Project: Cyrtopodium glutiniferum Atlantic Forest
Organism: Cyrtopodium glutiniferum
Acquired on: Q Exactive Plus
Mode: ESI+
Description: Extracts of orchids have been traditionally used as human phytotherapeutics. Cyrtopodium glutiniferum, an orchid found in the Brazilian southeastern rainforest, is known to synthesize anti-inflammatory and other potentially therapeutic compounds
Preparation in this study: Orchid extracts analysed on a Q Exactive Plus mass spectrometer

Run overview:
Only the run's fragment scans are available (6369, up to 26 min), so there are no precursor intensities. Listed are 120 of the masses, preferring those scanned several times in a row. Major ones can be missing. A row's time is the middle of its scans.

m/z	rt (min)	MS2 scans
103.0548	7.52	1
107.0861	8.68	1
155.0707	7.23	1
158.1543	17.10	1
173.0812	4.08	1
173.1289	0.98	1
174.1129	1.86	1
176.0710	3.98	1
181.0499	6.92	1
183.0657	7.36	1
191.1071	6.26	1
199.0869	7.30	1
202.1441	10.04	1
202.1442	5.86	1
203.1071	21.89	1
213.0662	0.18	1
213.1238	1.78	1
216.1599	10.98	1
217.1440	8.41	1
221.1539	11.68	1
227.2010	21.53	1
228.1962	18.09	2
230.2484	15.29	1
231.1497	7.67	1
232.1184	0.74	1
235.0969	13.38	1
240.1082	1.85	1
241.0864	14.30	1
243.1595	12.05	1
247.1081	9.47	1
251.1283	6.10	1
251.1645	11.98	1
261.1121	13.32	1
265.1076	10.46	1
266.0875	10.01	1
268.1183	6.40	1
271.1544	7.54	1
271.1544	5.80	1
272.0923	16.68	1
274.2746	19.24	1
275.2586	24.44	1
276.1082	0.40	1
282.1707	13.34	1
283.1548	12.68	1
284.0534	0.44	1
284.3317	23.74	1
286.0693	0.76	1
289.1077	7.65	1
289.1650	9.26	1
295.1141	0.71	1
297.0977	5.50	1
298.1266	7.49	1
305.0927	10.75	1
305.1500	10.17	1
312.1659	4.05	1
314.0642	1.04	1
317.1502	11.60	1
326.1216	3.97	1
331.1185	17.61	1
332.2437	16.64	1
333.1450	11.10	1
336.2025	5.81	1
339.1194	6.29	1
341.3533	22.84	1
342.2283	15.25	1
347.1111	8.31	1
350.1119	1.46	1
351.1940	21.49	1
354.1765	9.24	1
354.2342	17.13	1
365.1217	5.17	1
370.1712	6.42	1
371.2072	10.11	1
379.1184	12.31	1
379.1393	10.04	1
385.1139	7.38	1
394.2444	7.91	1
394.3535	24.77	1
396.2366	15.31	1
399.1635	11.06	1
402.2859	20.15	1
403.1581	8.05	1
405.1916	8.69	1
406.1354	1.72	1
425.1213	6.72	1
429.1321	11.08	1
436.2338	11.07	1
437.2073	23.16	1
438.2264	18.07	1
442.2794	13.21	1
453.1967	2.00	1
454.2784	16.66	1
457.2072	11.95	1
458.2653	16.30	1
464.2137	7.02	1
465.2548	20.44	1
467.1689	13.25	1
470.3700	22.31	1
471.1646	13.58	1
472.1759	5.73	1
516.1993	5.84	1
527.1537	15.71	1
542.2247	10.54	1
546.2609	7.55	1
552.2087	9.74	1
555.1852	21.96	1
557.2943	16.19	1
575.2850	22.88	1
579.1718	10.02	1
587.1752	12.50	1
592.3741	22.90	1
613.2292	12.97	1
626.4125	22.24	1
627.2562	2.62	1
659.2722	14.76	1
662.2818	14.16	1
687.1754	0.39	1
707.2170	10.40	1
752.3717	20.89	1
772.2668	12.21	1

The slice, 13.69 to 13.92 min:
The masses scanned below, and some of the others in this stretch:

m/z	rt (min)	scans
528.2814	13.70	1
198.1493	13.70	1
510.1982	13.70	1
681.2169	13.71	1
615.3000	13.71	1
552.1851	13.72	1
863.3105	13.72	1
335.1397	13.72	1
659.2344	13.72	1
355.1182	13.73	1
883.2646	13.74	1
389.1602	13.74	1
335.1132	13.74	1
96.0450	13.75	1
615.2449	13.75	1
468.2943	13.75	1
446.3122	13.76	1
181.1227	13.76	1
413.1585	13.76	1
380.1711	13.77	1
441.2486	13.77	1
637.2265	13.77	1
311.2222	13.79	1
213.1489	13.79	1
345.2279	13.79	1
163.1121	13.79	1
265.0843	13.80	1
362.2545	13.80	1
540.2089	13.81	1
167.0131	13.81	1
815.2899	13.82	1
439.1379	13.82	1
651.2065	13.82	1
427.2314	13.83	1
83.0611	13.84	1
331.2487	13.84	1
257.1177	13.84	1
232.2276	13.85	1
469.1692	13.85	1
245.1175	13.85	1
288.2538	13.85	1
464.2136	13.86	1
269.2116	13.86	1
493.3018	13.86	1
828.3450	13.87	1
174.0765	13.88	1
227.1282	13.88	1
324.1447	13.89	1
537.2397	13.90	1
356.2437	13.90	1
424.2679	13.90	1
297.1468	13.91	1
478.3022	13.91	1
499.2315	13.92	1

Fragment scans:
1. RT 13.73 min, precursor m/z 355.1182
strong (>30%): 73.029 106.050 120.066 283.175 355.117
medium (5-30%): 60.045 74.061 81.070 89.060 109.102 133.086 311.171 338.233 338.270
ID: Small ions: 133.086 C6H13O3+, 120.066 C4H10NO3+, 106.050 C3H8NO3+, 89.060 C4H9O2+, 81.070 C6H9+, 74.061 C3H8NO+. Often a marker: 89.060 (polyethylene glycol unit); isomers are possible. No formula scored well. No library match.

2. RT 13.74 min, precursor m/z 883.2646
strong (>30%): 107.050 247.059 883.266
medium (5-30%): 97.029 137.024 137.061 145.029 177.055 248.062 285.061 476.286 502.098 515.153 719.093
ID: Small ions: 137.061 C8H9O2+, 107.050 C7H7O+. No formula scored well. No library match.

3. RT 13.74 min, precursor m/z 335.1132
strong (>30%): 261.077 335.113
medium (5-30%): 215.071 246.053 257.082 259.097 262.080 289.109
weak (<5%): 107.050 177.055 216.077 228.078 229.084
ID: Composition C17H19O7+; not identified further.
Peak formulas, by exact mass:
  177.055: C10H9O3+
  215.071: C13H11O3+
  246.053: C13H10O5+•
  257.082: C15H13O4+ loss of C2H6O3
  259.097: C15H15O4+ loss of C2H4O3
  261.077: C14H13O5+ loss of C3H6O2
  289.109: C16H17O5+ loss of CH2O2
  335.113: precursor

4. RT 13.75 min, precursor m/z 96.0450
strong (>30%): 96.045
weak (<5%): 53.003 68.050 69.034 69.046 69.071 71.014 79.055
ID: Neutral losses: HCN to 69.034, CO to 68.050. No formula scored well. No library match.

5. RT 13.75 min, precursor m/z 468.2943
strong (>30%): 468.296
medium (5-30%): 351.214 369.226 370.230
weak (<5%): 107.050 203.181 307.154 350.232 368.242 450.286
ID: Likely formula C23H43NO7 ([M+Na]+, ion C23H43NNaO7+). This ion alone may not settle the call.
Peak formulas, by exact mass:
  107.050: C7H7O+
  203.181: C15H23+
  350.232: C18H33NNaO4+
  369.226: C18H34NaO6+ loss of C5H9NO
  468.296: precursor

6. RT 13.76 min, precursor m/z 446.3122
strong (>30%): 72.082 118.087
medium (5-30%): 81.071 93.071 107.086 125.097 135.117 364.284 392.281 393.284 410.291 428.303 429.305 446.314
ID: Appears at about the same time as scan 5, and the two masses fit one molecule, C23H43NO7, as [M+Na]+ there and [M+H]+ here. That would make the ion C23H44NO7+.
Peak formulas, by exact mass:
  72.082: C4H10N+
  81.071: C6H9+
  93.071: C7H9+
  107.086: C8H11+
  118.087: C5H12NO2+
  125.097: C8H13O+
  135.117: C10H15+
  392.281: C23H38NO4+ loss of 3 H2O
  428.303: C23H42NO6+ loss of H2O
  446.314: precursor

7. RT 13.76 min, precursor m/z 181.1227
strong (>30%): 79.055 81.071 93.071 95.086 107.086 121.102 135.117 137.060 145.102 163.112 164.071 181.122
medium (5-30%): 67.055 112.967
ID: Likely formula C11H16O2 ([M+H]+, ion C11H17O2+).
Peak formulas, by exact mass:
  67.055: C5H7+
  79.055: C6H7+
  81.071: C6H9+
  93.071: C7H9+ loss of C4H8O2
  95.086: C7H11+ loss of C4H6O2
  107.086: C8H11+ loss of C3H6O2
  121.102: C9H13+ loss of C2H4O2
  135.117: C10H15+ loss of CH2O2
  137.060: C8H9O2+ loss of C3H8
  145.102: C11H13+ loss of 2 H2O
  163.112: C11H15O+ loss of H2O
  181.122: precursor

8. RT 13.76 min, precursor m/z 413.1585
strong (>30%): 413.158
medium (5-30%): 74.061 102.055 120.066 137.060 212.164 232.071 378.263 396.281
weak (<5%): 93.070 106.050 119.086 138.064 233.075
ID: Likely formula C21H26O7 ([M+Na]+, ion C21H26NaO7+).

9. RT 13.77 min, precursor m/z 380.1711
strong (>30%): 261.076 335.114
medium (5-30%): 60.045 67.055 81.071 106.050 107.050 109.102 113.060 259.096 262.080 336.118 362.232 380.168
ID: Neutral losses: C2H7N to 335.114. Tentative formulas, best first: C19H26NO7+, score 0.58. Assuming C19H26NO7+: assigned product ions: 335.114 C17H19O7+, 261.076 C14H13O5+, 113.060 C6H9O2+, 109.102 C8H13+, 107.050 C7H7O+, 81.071 C6H9+, 67.055 C5H7+. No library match.

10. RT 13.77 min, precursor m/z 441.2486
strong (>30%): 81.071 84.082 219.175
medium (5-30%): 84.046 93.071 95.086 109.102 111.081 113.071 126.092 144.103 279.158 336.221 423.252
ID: Small ions: 144.103 C7H14NO2+, 126.092 C7H12NO+, 113.071 C5H9N2O+, 111.081 C7H11O+, 109.102 C8H13+, 95.086 C7H11+, 93.071 C7H9+, 84.082 C5H10N+, 81.071 C6H9+. Often a marker: 84.082 (lysine or pipecolate immonium); isomers are possible. No formula scored well. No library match.

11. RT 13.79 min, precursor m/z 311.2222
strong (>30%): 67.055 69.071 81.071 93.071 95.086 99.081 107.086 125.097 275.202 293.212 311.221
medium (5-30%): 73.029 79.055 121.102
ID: Neutral losses: H2O to 293.212, 2 H2O to 275.202. Tentative formulas, best first: C18H31O4+, score 0.95. Assuming C18H31O4+: assigned product ions: 293.212 C18H29O3+, 275.202 C18H27O2+, 125.097 C8H13O+, 121.102 C9H13+, 107.086 C8H11+, 99.081 C6H11O+, 95.086 C7H11+, 93.071 C7H9+, 81.071 C6H9+, 79.055 C6H7+, 73.029 C3H5O2+, 69.071 C5H9+, 67.055 C5H7+. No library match.

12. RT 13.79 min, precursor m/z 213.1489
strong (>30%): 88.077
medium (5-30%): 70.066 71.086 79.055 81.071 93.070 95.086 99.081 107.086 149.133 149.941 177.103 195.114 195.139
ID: Neutral losses: H2O to 195.139, CH2O2 + H2O to 149.133. Small ions: 107.086 C8H11+, 99.081 C6H11O+, 95.086 C7H11+, 93.070 C7H9+, 81.071 C6H9+, 79.055 C6H7+, 71.086 C5H11+. No formula scored well. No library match.

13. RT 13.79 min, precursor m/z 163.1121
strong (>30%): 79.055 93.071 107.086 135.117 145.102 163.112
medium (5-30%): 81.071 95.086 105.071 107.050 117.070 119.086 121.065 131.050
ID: Appears at about the same time as scan 7, and together they fit one molecule, C11H16O2, as [M+H]+ there and [M+H-H2O]+ here. The ion is then C11H15O+.
Peak formulas, by exact mass:
  79.055: C6H7+ loss of C5H8O
  81.071: C6H9+ loss of C5H6O
  93.071: C7H9+ loss of C4H6O
  95.086: C7H11+ loss of C4H4O
  105.071: C8H9+ loss of C3H6O
  107.050: C7H7O+ loss of C4H8
  107.086: C8H11+ loss of C3H4O
  117.070: C9H9+ loss of C2H6O
  119.086: C9H11+ loss of C2H4O
  121.065: C8H9O+ loss of C3H6
  135.117: C10H15+ loss of CO
  145.102: C11H13+ loss of H2O
  163.112: precursor

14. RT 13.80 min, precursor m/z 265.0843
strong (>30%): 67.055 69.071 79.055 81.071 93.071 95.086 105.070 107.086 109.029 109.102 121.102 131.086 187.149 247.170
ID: Ion formula probably C12H18KO4+. This ion alone may not settle the call.
Peak formulas, by exact mass:
  67.055: C5H7+
  69.071: C5H9+
  79.055: C6H7+
  81.071: C6H9+
  93.071: C7H9+
  95.086: C7H11+
  105.070: C8H9+
  107.086: C8H11+
  109.029: C6H5O2+
  109.102: C8H13+
  121.102: C9H13+
  131.086: C10H11+

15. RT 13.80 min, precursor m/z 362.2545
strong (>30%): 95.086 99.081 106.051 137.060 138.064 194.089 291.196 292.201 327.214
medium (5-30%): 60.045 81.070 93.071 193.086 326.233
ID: Ion formula probably C18H36NO6+.
Candidates for C18H32O6 [M+NH4]+, with the chance of each:
  delta14-10-PhytoF, CCC(O)C=CC1OC(C(O)CCCCCCCC(=O)O)CC1O: 0.14
  delta14-9-PhytoF, CCC(O)C=CC(O)C1CC(O)C(CCCCCCCC(=O)O)O1: 0.13
  FA 18:2+4O, CCC(O)C1CC(O)C(C=CC(O)CCCCCCCC(=O)O)O1: 0.11
  none of these: 0.62
Peak formulas, by exact mass:
  60.045: C2H6NO+
  81.070: C6H9+
  93.071: C7H9+
  95.086: C7H11+
  99.081: C6H11O+
  106.051: C3H8NO3+
  137.060: C8H9O2+
  291.196: C18H27O3+

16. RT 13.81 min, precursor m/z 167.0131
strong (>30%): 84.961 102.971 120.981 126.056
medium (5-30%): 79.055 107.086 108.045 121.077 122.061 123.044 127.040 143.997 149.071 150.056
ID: Likely calcium adduct ion: CaC5H7N2O2+.

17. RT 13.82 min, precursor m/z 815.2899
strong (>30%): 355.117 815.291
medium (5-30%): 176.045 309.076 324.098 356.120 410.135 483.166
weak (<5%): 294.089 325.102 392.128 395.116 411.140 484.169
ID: Ion formula probably C42H48NaO15+.
Peak formulas, by exact mass:
  176.045: C8H9NaO3+•
  309.076: C16H14NaO5+
  355.117: C18H20NaO6+
  483.166: C24H28NaO9+
  815.291: precursor

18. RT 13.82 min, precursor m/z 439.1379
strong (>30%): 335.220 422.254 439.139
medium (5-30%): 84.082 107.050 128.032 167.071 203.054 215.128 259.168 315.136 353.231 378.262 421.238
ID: Small ions: 107.050 C7H7O+, 84.082 C5H10N+. Often a marker: 84.082 (lysine or pipecolate immonium); isomers are possible. No formula scored well. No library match.

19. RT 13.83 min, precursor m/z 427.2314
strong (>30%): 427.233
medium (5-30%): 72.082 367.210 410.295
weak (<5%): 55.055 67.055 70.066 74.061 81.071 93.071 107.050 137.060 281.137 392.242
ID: Small ions: 107.050 C7H7O+, 93.071 C7H9+, 81.071 C6H9+, 74.061 C3H8NO+, 72.082 C4H10N+, 70.066 C4H8N+, 55.055 C4H7+. Often a marker: 70.066 (proline immonium); isomers are possible. No formula scored well. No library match.

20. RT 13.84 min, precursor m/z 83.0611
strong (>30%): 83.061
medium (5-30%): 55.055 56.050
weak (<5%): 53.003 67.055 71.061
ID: Ion formula probably C4H7N2+.
Candidates for C4H6N2 [M+H]+, with the chance of each:
  Fomepizole, Cc1cn[nH]c1: 0.09
  4-methylimidazole, Cc1cnc[nH]1: 0.07
  1-Methylimidazole, Cn1ccnc1: 0.05
  2-Methylimidazole, Cc1ncc[nH]1: 0.04
  none of these: 0.75
Peak formulas, by exact mass:
  56.050: C3H6N+ loss of HCN
  83.061: precursor

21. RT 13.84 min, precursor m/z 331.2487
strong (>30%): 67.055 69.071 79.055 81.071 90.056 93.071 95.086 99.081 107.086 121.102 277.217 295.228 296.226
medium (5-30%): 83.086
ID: Likely formula C18H34O5 ([M+H]+, ion C18H35O5+).
Peak formulas, by exact mass:
  67.055: C5H7+
  69.071: C5H9+
  79.055: C6H7+
  81.071: C6H9+
  83.086: C6H11+
  93.071: C7H9+
  95.086: C7H11+
  99.081: C6H11O+
  107.086: C8H11+
  121.102: C9H13+
  277.217: C18H29O2+ loss of 3 H2O
  295.228: C18H31O3+ loss of 2 H2O

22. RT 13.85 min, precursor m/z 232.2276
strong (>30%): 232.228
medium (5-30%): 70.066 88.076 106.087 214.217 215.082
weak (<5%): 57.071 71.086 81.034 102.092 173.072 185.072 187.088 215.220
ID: Composition C13H30NO2+; not identified further.
Peak formulas, by exact mass:
  57.071: C4H9+
  71.086: C5H11+
  214.217: C13H28NO+ loss of H2O
  232.228: precursor

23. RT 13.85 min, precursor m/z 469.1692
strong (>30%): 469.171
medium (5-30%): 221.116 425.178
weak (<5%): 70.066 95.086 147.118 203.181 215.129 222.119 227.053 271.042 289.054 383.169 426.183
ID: Likely formula C20H30O11 ([M+Na]+, ion C20H30NaO11+).
Peak formulas, by exact mass:
  95.086: C7H11+
  147.118: C11H15+
  203.181: C15H23+
  215.129: C11H19O4+
  221.116: C11H18NaO3+
  227.053: C8H12NaO6+
  289.054: C9H14NaO9+
  383.169: C17H28NaO8+ loss of C3H2O3
  469.171: precursor

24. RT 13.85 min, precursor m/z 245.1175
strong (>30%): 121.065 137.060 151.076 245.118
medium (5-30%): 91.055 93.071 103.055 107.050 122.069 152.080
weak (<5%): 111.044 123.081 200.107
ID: Tentatively Batatasin IV, COc1cc(O)cc(CCc2ccccc2O)c1 or a related isomer (C15H16O3, [M+H]+). Likely class: Stilbenes.
Candidates for C15H16O3 [M+H]+, with the chance of each:
  Batatasin IV, COc1cc(O)cc(CCc2ccccc2O)c1: 0.32
  batatasin III, COc1cc(O)cc(CCc2cccc(O)c2)c1: 0.19
  none of these: 0.49
Peak formulas, by exact mass:
  91.055: C7H7+
  93.071: C7H9+
  103.055: C8H7+
  107.050: C7H7O+
  121.065: C8H9O+
  123.081: C8H11O+
  137.060: C8H9O2+
  151.076: C9H11O2+ loss of C6H6O
  245.118: precursor

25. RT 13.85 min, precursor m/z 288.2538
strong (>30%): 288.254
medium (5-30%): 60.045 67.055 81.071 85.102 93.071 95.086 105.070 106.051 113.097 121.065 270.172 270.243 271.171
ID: Ion formula probably C16H34NO3+.
Peak formulas, by exact mass:
  60.045: C2H6NO+
  67.055: C5H7+
  81.071: C6H9+
  85.102: C6H13+
  93.071: C7H9+
  95.086: C7H11+
  105.070: C8H9+
  106.051: C3H8NO3+
  113.097: C7H13O+
  121.065: C8H9O+
  288.254: precursor

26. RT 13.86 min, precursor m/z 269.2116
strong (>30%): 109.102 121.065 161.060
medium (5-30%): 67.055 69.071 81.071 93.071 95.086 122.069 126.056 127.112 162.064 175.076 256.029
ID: Ion formula probably C16H29O3+.
Peak formulas, by exact mass:
  67.055: C5H7+
  69.071: C5H9+
  81.071: C6H9+
  93.071: C7H9+
  95.086: C7H11+
  109.102: C8H13+
  121.065: C8H9O+
  127.112: C8H15O+

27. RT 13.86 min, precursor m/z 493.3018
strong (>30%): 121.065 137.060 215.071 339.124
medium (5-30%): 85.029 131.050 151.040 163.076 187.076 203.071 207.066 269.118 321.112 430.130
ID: Small ions: 121.065 C8H9O+, 85.029 C4H5O2+. No formula scored well. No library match.

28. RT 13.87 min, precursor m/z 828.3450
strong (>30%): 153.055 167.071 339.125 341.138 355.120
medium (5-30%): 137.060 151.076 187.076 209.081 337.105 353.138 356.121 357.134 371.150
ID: Tentatively COc1cc(C(O)C(CO)Oc2c(OC)cc(C(O)C(CO)Oc3c(OC)cc(C4Oc5c(OC)cc(C=CCO)cc5C4CO)cc3OC)cc2OC)ccc1O or a related isomer (C42H50O16, [M+NH4]+).
Candidates for C42H50O16 [M+NH4]+, with the chance of each:
  COc1cc(C(O)C(CO)Oc2c(OC)cc(C(O)C(CO)Oc3c(OC)cc(C4Oc5c(OC)cc(C=CCO)cc5C4CO)cc3OC)cc2OC)ccc1O: 0.41
  Phyllostadimer A, COc1cc(C(O)C2COC(c3cc(OC)c(O)c(OC)c3)C(C3COC(C(O)c4ccc(O)c(OC)c4)COC3c3cc(OC)c(O)c(OC)c3)CO2)ccc1O: 0.08
  none of these: 0.51
Peak formulas, by exact mass:
  137.060: C8H9O2+
  151.076: C9H11O2+
  153.055: C8H9O3+
  167.071: C9H11O3+
  187.076: C12H11O2+
  209.081: C11H13O4+
  339.125: C20H19O5+
  355.120: C20H19O6+
  357.134: C20H21O6+
  371.150: C21H23O6+

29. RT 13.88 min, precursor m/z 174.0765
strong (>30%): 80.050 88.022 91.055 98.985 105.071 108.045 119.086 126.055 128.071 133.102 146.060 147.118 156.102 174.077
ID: Ion formula probably C7H12NO4+.

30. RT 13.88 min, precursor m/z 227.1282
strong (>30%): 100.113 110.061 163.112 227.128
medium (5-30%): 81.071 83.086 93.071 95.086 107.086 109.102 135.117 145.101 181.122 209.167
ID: Ion formula probably C12H19O4+.
Peak formulas, by exact mass:
  81.071: C6H9+
  83.086: C6H11+
  93.071: C7H9+
  95.086: C7H11+
  107.086: C8H11+
  109.102: C8H13+
  135.117: C10H15+ loss of C2H4O4
  145.101: C11H13+
  163.112: C11H15O+ loss of CH2O2 + H2O
  181.122: C11H17O2+ loss of CH2O2
  227.128: precursor

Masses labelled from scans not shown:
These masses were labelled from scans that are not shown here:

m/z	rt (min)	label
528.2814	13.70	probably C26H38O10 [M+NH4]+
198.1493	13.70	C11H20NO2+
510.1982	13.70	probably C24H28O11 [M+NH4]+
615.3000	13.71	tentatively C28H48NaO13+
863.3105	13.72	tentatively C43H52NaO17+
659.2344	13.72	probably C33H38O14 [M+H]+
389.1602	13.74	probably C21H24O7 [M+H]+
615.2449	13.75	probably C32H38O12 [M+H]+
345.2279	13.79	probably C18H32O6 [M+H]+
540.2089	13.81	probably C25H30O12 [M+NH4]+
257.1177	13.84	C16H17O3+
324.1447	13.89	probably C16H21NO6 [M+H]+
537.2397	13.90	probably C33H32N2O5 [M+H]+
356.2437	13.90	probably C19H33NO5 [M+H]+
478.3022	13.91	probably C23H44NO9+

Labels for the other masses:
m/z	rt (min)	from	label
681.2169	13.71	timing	probably [M+Na]+ of the molecule that gives 659.2344 (C33H38O14)
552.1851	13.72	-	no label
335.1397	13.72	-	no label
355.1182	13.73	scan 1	no label
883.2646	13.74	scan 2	no label
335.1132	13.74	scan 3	C17H19O7+
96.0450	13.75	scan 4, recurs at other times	no label (perhaps background, or a peak's tail)
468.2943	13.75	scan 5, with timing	probably [M+Na]+ of the molecule that gives 446.3122 (C23H43NO7)
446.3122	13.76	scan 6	probably C23H43NO7 [M+H]+
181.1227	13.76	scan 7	probably C11H16O2 [M+H]+
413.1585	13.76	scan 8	probably C21H26O7 [M+Na]+
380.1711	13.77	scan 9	no label
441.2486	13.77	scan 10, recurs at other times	no label (perhaps background, or a peak's tail)
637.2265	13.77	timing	probably [M+Na]+ of the molecule that gives 615.2449 (C32H38O12)
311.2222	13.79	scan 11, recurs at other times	no label (perhaps background, or a peak's tail)
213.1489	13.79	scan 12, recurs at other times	no label (perhaps background, or a peak's tail)
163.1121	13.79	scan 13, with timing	probably [M+H-H2O]+ of the molecule that gives 181.1227 (C11H16O2)
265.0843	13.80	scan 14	tentatively C12H18KO4+
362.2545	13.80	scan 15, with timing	probably [M+NH4]+ of the molecule that gives 345.2279 (C18H32O6)
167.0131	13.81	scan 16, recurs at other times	probably a calcium adduct ion (perhaps background, or a peak's tail)
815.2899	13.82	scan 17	tentatively C42H48NaO15+
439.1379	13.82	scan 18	no label
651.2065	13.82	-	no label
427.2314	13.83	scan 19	no label
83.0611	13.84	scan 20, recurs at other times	tentatively C4H7N2+ (perhaps background, or a peak's tail)
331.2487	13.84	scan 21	probably C18H34O5 [M+H]+
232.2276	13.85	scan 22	C13H30NO2+
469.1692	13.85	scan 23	probably C20H30O11 [M+Na]+
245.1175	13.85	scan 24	tentatively Batatasin IV or an isomer, C15H16O3 [M+H]+
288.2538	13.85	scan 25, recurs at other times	tentatively C16H34NO3+ (perhaps background, or a peak's tail)
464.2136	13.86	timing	probably [M+NH4]+ of the molecule that gives 469.1692 (C20H30O11)
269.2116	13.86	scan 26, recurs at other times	tentatively C16H29O3+ (perhaps background, or a peak's tail)
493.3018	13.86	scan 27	no label
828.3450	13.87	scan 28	tentatively COc1cc(C(O)C(CO)Oc2c(OC)cc(C(O)C(CO)Oc3c(OC)cc(C4Oc5c(OC)cc(C=CCO)cc5C4CO)cc3OC)cc2OC)ccc1O or an isomer, C42H50O16 [M+NH4]+
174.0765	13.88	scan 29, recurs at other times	tentatively C7H12NO4+ (perhaps background, or a peak's tail)
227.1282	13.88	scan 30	tentatively C12H19O4+
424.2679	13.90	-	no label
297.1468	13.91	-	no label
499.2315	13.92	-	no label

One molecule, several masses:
- At 13.72 min, 2 masses probably come from one molecule, C33H38O14: 659.2344 [M+H]+ and 681.2169 [M+Na]+.
- At 13.75 min, 2 masses probably come from one molecule, C32H38O12: 615.2449 [M+H]+ and 637.2265 [M+Na]+.
- At 13.76 min, 2 masses probably come from one molecule, C23H43NO7: 446.3122 [M+H]+ and 468.2943 [M+Na]+.
- At 13.76 min, 2 masses probably come from one molecule, C11H16O2: 181.1227 [M+H]+ and 163.1121 [M+H-H2O]+.
- At 13.79 min, 2 masses probably come from one molecule, C18H32O6: 345.2279 [M+H]+ and 362.2545 [M+NH4]+.
- At 13.85 min, 2 masses probably come from one molecule, C20H30O11: 469.1692 [M+Na]+ and 464.2136 [M+NH4]+.